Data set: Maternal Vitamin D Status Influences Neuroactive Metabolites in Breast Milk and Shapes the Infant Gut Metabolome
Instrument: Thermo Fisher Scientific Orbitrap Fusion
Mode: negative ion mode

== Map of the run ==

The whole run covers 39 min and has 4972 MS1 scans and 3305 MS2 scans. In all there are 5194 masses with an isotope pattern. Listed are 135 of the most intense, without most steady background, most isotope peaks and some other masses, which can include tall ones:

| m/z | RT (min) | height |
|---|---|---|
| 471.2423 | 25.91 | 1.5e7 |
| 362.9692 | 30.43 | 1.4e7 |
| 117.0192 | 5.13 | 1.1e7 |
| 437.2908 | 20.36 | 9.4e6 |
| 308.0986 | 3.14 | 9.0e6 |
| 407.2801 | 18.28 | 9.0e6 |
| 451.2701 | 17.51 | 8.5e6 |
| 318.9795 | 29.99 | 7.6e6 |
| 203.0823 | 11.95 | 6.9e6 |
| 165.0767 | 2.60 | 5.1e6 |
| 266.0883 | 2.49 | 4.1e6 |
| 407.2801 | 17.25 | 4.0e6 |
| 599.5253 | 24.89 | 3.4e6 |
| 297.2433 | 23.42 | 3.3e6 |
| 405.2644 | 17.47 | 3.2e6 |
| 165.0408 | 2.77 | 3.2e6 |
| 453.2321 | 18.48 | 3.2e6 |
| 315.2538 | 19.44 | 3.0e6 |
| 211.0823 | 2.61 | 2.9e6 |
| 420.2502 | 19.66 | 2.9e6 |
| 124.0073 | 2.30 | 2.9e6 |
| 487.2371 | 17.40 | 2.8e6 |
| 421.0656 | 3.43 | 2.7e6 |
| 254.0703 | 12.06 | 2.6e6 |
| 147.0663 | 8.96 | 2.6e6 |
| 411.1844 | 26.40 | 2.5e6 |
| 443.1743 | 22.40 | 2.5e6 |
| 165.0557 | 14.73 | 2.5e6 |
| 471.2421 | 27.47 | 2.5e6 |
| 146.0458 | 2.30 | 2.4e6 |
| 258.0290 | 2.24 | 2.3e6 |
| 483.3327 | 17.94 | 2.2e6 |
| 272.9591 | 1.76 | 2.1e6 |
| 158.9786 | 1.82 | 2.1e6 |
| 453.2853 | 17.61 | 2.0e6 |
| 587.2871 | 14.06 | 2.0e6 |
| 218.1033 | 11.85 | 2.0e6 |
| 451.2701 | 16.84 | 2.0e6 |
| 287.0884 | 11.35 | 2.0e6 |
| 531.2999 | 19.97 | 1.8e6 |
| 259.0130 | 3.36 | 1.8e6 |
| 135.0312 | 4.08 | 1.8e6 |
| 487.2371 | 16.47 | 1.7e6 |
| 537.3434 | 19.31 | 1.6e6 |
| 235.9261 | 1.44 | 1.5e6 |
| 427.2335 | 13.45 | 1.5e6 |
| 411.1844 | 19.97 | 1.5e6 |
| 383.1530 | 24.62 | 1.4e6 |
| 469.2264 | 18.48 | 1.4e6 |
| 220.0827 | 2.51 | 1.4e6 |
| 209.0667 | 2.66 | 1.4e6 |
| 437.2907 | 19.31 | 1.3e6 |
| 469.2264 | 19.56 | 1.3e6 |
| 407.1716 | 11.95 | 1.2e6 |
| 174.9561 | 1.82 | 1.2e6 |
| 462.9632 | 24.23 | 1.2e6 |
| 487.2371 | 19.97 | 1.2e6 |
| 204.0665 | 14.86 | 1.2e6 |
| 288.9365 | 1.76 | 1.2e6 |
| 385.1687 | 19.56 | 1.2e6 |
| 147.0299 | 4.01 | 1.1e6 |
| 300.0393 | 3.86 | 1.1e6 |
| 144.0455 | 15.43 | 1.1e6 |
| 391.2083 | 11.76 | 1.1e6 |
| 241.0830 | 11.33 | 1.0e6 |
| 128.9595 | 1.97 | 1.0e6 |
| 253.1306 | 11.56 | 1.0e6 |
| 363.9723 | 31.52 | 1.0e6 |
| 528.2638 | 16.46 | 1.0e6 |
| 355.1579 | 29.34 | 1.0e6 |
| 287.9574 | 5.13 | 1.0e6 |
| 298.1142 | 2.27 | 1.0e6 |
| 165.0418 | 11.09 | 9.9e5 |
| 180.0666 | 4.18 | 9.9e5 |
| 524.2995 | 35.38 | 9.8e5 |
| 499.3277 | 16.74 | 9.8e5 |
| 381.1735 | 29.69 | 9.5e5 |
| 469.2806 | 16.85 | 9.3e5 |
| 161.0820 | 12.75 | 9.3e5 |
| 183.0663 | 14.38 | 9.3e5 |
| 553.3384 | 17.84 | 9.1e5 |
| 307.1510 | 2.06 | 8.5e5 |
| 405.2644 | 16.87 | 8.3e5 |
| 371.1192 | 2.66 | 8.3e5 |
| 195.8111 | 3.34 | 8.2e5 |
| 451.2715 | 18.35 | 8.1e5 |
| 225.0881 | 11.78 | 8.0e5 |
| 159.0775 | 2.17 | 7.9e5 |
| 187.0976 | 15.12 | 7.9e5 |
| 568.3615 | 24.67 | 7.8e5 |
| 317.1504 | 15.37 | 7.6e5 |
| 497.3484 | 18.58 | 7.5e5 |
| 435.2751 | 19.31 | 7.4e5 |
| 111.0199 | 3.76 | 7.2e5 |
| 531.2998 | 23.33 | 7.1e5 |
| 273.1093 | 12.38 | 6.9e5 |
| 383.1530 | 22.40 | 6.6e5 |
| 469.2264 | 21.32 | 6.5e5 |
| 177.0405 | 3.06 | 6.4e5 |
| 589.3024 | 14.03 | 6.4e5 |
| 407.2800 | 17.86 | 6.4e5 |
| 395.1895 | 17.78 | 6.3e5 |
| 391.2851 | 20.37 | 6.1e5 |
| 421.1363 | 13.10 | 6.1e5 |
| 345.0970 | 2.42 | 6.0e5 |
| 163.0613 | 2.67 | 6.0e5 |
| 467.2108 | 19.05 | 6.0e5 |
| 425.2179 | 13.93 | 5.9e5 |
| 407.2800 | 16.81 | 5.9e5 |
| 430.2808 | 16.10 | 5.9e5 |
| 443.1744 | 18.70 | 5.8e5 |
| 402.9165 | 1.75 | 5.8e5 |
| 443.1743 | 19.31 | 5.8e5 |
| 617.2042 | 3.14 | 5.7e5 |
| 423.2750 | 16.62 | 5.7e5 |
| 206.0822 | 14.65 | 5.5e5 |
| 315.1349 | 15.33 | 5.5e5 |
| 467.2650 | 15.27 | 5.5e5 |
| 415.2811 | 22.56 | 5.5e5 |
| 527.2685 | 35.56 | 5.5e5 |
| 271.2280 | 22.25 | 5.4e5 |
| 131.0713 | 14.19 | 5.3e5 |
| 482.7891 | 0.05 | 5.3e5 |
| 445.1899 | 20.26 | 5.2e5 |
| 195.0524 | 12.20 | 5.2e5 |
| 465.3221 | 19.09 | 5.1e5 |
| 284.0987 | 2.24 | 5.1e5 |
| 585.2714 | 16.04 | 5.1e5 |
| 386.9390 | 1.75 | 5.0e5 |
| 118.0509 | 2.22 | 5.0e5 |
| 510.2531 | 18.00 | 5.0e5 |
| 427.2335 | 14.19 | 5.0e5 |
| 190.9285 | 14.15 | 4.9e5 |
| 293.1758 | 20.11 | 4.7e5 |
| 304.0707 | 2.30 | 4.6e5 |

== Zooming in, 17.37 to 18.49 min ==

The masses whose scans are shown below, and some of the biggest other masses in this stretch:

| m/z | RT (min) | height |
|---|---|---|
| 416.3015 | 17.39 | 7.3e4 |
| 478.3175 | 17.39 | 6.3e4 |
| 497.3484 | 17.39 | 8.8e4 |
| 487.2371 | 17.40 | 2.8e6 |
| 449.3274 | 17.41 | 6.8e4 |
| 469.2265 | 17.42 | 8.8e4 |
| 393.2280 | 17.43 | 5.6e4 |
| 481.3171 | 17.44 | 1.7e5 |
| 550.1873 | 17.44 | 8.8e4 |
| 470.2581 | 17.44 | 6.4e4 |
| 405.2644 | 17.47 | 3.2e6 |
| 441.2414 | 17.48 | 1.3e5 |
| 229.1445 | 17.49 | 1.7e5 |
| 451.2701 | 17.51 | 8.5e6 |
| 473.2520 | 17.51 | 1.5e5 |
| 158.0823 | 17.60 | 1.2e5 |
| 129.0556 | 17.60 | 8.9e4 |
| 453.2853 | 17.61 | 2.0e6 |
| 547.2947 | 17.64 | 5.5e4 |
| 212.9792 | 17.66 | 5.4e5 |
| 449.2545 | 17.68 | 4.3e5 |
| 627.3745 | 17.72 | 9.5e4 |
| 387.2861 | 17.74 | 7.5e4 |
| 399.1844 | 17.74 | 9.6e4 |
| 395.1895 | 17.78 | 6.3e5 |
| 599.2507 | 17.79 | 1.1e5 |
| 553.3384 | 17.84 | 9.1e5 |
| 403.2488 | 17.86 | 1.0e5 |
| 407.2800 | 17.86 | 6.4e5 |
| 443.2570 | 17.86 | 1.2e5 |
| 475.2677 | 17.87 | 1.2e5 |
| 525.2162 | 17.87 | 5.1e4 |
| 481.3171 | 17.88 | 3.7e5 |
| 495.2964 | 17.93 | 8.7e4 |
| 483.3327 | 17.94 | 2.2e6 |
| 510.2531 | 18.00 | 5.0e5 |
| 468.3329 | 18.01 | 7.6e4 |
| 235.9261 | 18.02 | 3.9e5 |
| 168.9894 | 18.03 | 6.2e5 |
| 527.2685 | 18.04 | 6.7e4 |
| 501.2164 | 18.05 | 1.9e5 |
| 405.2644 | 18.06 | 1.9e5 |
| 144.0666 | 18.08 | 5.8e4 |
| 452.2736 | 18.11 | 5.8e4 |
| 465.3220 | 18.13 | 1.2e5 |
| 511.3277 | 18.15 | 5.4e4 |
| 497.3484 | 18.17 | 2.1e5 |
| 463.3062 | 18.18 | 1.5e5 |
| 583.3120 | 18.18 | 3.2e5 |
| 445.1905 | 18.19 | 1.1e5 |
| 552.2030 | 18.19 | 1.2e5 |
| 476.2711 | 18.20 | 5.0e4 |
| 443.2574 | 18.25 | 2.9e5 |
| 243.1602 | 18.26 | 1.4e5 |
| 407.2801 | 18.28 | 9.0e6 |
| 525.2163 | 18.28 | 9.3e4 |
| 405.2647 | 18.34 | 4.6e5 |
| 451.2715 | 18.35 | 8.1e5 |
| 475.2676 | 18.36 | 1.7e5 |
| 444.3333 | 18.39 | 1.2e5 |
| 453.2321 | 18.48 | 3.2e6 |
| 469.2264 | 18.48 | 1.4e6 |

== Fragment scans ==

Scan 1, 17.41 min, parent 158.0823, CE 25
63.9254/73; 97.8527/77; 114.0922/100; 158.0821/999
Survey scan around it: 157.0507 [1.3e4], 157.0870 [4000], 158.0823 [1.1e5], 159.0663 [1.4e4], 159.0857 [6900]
C7H12NO3-; most likely C7H13NO3 as [M-H]-. No structure assigned.

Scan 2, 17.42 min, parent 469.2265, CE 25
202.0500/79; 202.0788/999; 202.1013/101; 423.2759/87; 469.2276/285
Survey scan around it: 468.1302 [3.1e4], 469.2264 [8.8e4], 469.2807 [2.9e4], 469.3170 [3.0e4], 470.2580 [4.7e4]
Likely magnesium adduct ion: MgC18H36N3O8Na-.

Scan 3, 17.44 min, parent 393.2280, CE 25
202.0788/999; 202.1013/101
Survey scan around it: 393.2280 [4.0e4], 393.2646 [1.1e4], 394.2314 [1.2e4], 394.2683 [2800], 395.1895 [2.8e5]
Best ion formula, uncertain: C22H33O6-.

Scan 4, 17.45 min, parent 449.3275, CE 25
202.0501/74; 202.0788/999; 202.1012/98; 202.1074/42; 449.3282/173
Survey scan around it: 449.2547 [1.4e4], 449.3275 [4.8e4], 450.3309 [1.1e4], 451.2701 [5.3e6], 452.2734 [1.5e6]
Candidate ion formulas, none certain: C27H45O5- 0.89.

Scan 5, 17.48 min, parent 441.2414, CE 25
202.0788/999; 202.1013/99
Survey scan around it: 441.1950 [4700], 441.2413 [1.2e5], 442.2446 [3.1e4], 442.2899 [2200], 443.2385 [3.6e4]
Composition C24H38ClO5-; not identified further. Another ion of the same compound would help confirm this.

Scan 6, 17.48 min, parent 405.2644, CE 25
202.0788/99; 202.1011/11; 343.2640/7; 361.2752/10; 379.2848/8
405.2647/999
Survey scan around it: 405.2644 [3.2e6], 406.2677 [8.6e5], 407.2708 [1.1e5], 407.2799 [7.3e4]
Appears at about the same time as scan 5, and together they fit one molecule, C24H38O5, as [M+Cl]- there and [M-H]- here. That would make the ion C24H37O5-.
Peaks:
- m/z 343.2640 C23H35O2- (loss of CH2O3)
- m/z 405.2647 precursor
Chance of each structure for C24H38O5 [M-H]-:
- 7-Ketodeoxycholic acid, CC(CCC(=O)O)C1CCC2C3C(=O)CC4CC(O)CCC4(C)C3CC(O)C12C, p=18%
- none of these, p=82%

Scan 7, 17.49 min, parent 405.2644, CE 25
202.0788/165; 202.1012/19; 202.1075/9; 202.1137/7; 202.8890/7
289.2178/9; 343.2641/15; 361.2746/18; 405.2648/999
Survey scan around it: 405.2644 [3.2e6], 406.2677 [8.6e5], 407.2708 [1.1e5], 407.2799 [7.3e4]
Appears at about the same time as scan 5, and together they fit one molecule, C24H38O5, as [M+Cl]- there and [M-H]- here. That would make the ion C24H37O5-.
Peaks:
- m/z 343.2641 C23H35O2- (loss of CH2O3)
- m/z 361.2746 C23H37O3- (loss of CO2)
- m/z 405.2648 precursor
Chance of each structure for C24H38O5 [M-H]-:
- 7-Ketodeoxycholic acid, CC(CCC(=O)O)C1CCC2C3C(=O)CC4CC(O)CCC4(C)C3CC(O)C12C, p=18%
- none of these, p=82%

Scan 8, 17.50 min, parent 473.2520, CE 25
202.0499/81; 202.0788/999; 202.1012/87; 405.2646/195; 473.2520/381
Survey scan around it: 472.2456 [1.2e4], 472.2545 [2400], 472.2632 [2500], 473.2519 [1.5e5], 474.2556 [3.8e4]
Comes out with scan 6, and the two masses fit one molecule, C24H38O5, as [M-H]- there and [M-H+HCOONa]- here. That would make the ion C25H38NaO7-.
Peaks:
- m/z 405.2646 C24H37O5- (loss of CHNaO2)
- m/z 473.2520 precursor

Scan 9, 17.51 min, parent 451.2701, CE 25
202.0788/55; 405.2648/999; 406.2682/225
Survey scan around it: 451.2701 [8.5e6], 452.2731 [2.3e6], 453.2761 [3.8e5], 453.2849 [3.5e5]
Elutes with scan 6, and the two masses fit one molecule, C24H38O5, as [M-H]- there and [M+HCOO]- here. That would make the ion C25H39O7-.
Peaks:
- m/z 405.2648 C24H37O5- (loss of CH2O2)

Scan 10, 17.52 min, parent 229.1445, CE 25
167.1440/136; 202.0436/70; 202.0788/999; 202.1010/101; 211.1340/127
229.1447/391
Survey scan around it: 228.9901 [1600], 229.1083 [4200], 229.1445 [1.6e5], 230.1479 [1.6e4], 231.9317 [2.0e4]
Composition C12H21O4-; not identified further. Much of the strong signal is not assigned to this ion.

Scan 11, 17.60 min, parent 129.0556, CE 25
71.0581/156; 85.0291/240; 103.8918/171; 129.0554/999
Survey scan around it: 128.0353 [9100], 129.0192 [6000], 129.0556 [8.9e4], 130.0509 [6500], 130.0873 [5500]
C6H9O3-; most likely C6H10O3 as [M-H]-. No structure assigned.

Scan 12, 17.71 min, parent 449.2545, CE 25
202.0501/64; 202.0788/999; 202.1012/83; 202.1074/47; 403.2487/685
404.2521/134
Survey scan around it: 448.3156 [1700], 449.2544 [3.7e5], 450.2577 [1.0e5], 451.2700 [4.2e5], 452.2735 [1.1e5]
Composition C25H37O7-; not identified further. Class: Steroids and steroid derivatives. A better scan would help confirm this.
Peaks:
- m/z 403.2487 C24H35O5- (loss of CH2O2)

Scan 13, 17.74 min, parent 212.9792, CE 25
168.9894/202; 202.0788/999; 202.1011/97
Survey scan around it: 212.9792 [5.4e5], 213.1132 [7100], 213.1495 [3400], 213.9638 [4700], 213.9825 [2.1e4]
Composition C4F7O2-; not identified further. Much of the strong signal is not assigned to this ion.

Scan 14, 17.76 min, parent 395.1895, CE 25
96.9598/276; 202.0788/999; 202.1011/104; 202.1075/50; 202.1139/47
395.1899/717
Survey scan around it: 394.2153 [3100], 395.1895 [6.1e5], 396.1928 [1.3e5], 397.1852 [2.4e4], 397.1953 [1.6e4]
[M-H]- of C21H32O5S, probably pregnenolone sulfate, CC(=O)C1CCC2C3CC=C4CC(OS(=O)(=O)O)CCC4(C)C3CCC12C.
Peaks:
- m/z 96.9598 HO4S- hydrogen sulfate
- m/z 395.1899 precursor
Chance of each structure for C21H32O5S [M-H]-:
- pregnenolone sulfate, CC(=O)C1CCC2C3CC=C4CC(OS(=O)(=O)O)CCC4(C)C3CCC12C, p=74%
- none of these, p=26%

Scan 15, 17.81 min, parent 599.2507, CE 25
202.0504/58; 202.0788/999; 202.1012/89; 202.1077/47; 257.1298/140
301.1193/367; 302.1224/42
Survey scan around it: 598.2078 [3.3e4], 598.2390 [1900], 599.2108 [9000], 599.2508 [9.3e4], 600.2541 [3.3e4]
Candidate ion formulas, none certain: C31H37F2N4O4S- 0.80. The first would be C31H38F2N4O4S as [M-H]-.

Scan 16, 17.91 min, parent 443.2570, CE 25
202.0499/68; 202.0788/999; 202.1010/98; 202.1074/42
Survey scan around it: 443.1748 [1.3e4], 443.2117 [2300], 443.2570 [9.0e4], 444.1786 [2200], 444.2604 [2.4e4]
Best ion formula, uncertain: C24H40ClO5-. Another ion of the same compound would help confirm this.

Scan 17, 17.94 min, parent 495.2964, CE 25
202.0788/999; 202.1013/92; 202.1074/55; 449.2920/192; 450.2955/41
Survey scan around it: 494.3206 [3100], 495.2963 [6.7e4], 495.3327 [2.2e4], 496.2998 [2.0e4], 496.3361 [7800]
Candidate ion formulas, none certain: C28H39N4O4- 0.08.

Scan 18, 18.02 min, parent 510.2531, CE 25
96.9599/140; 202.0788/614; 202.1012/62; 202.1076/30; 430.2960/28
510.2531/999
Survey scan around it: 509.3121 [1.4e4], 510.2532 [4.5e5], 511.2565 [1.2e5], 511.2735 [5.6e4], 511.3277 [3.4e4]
Candidate ion formulas, none certain: C26H40NO7S- 0.83. The first would be C26H41NO7S as [M-H]-. Assuming C26H40NO7S-: assigned product ions: 430.2960 C26H40NO4-, 96.9599 HO4S-.

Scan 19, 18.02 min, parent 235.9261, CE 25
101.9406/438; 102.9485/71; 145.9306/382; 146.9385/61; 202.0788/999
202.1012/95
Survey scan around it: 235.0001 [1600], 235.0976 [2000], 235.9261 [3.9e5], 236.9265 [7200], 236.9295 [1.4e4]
Reads as inorganic or metal-containing ion.

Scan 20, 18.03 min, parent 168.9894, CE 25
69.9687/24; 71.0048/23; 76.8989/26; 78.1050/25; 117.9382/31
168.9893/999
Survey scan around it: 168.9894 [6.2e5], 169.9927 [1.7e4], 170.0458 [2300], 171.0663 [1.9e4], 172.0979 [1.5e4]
Reads as inorganic or metal-containing ion.

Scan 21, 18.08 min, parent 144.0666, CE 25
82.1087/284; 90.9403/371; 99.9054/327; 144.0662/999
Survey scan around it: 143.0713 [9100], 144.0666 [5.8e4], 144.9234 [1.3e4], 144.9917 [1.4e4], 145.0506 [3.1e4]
Composition C6H10NO3-; not identified further.

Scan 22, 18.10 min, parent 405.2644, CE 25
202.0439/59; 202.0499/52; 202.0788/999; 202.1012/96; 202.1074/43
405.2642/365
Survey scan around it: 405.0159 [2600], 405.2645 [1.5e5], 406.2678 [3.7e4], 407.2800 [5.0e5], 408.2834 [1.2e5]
C24H37O5-; most likely C24H38O5 as [M-H]-. No structure assigned.
Chance of each structure for C24H38O5 [M-H]-:
- 7-Ketodeoxycholic acid, CC(CCC(=O)O)C1CCC2C3C(=O)CC4CC(O)CCC4(C)C3CC(O)C12C, p=18%
- none of these, p=82%

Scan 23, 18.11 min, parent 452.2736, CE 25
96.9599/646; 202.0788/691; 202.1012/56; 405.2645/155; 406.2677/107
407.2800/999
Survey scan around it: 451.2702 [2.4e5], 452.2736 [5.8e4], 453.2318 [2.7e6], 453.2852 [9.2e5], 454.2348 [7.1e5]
Best ion formula, uncertain: C25H39O7-. The selected precursor is its M+1 isotope peak.

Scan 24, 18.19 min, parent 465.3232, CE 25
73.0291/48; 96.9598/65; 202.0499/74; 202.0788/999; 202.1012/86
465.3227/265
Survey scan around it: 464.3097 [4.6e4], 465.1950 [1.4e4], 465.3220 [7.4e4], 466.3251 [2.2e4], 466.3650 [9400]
Candidate ion formulas, none certain: C28H41N4O2- 0.26; C27H45O6- 0.12.

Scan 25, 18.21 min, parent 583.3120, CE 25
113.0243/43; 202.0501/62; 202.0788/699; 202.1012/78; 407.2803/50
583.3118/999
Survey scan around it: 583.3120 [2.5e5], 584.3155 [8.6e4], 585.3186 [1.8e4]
Best ion formula, uncertain: C30H47O11-.
Peaks:
- m/z 113.0243 C5H5O3-
- m/z 407.2803 C24H39O5-
- m/z 583.3118 precursor
Chance of each structure for C30H48O11 [M-H]-:
- Cholic acid glucuronide, CC(CCC(=O)O)C1CCC2C3C(O)CC4CC(OC5OC(C(=O)O)C(O)C(O)C5O)CCC4(C)C3CC(O)C12C, p=4%
- choloyl-24-O-(beta-glucuronate), CC(CCC(=O)OC1OC(C(=O)O)C(O)C(O)C1O)C1CCC2C3C(O)CC4CC(O)CCC4(C)C3CC(O)C12C, p=4%
- hyocholoyl-24-O-(beta-glucuronate), CC(CCC(=O)OC1OC(C(=O)O)C(O)C(O)C1O)C1CCC2C3C(O)C(O)C4CC(O)CCC4(C)C3CCC12C, p=4%
- none of these, p=88%

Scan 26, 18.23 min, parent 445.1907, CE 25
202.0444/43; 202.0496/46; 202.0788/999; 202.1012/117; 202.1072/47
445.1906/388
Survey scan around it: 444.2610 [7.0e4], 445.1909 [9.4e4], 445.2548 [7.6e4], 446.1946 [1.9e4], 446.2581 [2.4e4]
Candidate ion formulas, none certain: C22H29N4O4S- 0.08.

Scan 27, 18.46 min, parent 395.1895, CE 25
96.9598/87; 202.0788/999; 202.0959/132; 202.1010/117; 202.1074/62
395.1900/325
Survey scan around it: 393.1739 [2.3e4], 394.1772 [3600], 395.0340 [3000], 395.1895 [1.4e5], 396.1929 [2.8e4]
[M-H]- of C21H32O5S, probably pregnenolone sulfate, CC(=O)C1CCC2C3CC=C4CC(OS(=O)(=O)O)CCC4(C)C3CCC12C.
Peaks:
- m/z 96.9598 HO4S- hydrogen sulfate
- m/z 395.1900 precursor
Chance of each structure for C21H32O5S [M-H]-:
- pregnenolone sulfate, CC(=O)C1CCC2C3CC=C4CC(OS(=O)(=O)O)CCC4(C)C3CCC12C, p=73%
- none of these, p=27%

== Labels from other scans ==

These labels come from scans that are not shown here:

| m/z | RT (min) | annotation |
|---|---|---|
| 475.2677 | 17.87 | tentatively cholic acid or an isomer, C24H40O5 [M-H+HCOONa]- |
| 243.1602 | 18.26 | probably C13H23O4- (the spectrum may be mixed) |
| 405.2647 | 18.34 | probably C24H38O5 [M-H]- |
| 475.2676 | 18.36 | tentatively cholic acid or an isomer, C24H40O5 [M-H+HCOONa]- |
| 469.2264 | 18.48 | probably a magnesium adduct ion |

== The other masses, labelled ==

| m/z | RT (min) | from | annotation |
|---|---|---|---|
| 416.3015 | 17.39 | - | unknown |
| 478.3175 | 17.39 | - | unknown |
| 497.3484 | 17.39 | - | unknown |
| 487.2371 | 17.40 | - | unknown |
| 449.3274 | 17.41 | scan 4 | unknown |
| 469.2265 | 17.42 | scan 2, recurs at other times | probably a magnesium adduct ion (perhaps background, or a peak's tail) |
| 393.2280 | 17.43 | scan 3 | tentatively C22H33O6- |
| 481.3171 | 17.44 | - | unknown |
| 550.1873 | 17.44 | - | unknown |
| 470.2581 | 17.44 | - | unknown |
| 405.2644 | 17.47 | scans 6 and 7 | probably C24H38O5 [M-H]- |
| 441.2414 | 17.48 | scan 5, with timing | probably [M+Cl]- of the molecule that gives 405.2644 (C24H38O5) |
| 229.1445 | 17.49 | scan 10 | probably C12H21O4- (the spectrum may be mixed) |
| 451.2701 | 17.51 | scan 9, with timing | probably [M+HCOO]- of the molecule that gives 405.2644 (C24H38O5) |
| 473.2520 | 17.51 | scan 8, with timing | probably [M-H+HCOONa]- of the molecule that gives 405.2644 (C24H38O5) |
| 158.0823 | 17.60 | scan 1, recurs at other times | probably C7H13NO3 [M-H]- (perhaps background, or a peak's tail) |
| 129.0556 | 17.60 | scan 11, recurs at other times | probably C6H10O3 [M-H]- (perhaps background, or a peak's tail) |
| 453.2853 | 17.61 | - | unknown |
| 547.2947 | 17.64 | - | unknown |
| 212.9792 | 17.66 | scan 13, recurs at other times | probably C4F7O2- (the spectrum may be mixed) (perhaps background, or a peak's tail) |
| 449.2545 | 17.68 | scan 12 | probably C25H37O7- |
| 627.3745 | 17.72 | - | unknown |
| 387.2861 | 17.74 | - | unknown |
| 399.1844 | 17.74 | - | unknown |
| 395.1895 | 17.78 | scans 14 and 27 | likely pregnenolone sulfate, C21H32O5S [M-H]- |
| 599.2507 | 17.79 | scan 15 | unknown |
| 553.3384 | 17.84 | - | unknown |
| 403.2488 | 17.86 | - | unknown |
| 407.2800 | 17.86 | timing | probably [M-H]- of the molecule that gives 475.2677 (tentatively cholic acid or an isomer) |
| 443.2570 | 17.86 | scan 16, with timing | probably [M+Cl]- of the molecule that gives 475.2677 (tentatively cholic acid or an isomer) |
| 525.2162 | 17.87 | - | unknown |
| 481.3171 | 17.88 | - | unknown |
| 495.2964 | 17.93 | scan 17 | unknown |
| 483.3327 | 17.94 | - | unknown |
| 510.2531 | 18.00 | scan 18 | unknown |
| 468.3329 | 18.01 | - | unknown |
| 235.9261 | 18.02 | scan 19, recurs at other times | probably an inorganic or metal-containing ion (perhaps background, or a peak's tail) |
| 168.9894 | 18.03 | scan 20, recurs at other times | probably an inorganic or metal-containing ion (perhaps background, or a peak's tail) |
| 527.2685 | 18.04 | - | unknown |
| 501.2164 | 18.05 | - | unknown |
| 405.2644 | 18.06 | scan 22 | probably C24H38O5 [M-H]- |
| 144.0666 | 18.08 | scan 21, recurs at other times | probably C6H10NO3- (perhaps background, or a peak's tail) |
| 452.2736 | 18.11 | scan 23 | perhaps an isotope peak of C25H39O7- |
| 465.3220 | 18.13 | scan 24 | unknown |
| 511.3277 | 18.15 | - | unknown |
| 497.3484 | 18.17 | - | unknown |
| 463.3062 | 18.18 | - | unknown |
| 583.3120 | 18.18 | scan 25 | tentatively C30H47O11- |
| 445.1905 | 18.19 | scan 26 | unknown |
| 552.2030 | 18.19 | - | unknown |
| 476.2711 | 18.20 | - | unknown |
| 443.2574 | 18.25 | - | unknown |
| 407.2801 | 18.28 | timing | probably [M-H]- of the molecule that gives 475.2676 (tentatively cholic acid or an isomer) |
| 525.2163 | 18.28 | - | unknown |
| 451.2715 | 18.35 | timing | probably [M+HCOO]- of the molecule that gives 405.2647 (C24H38O5) |
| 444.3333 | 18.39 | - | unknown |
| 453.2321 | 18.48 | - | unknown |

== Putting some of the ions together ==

- At 17.47 min, 4 masses probably come from one molecule, C24H38O5: 405.2644 [M-H]-, 451.2701 [M+HCOO]-, 441.2414 [M+Cl]- and 473.2520 [M-H+HCOONa]-.
- At 17.87 min, 3 masses probably come from one molecule, tentatively cholic acid or an isomer (C24H40O5): 475.2677 [M-H+HCOONa]-, 407.2800 [M-H]- and 443.2570 [M+Cl]-.
- At 18.34 min, 2 masses probably come from one molecule, C24H38O5: 405.2647 [M-H]- and 451.2715 [M+HCOO]-.
- At 18.36 min, 2 masses probably come from one molecule, tentatively cholic acid or an isomer (C24H40O5): 475.2676 [M-H+HCOONa]- and 407.2801 [M-H]-.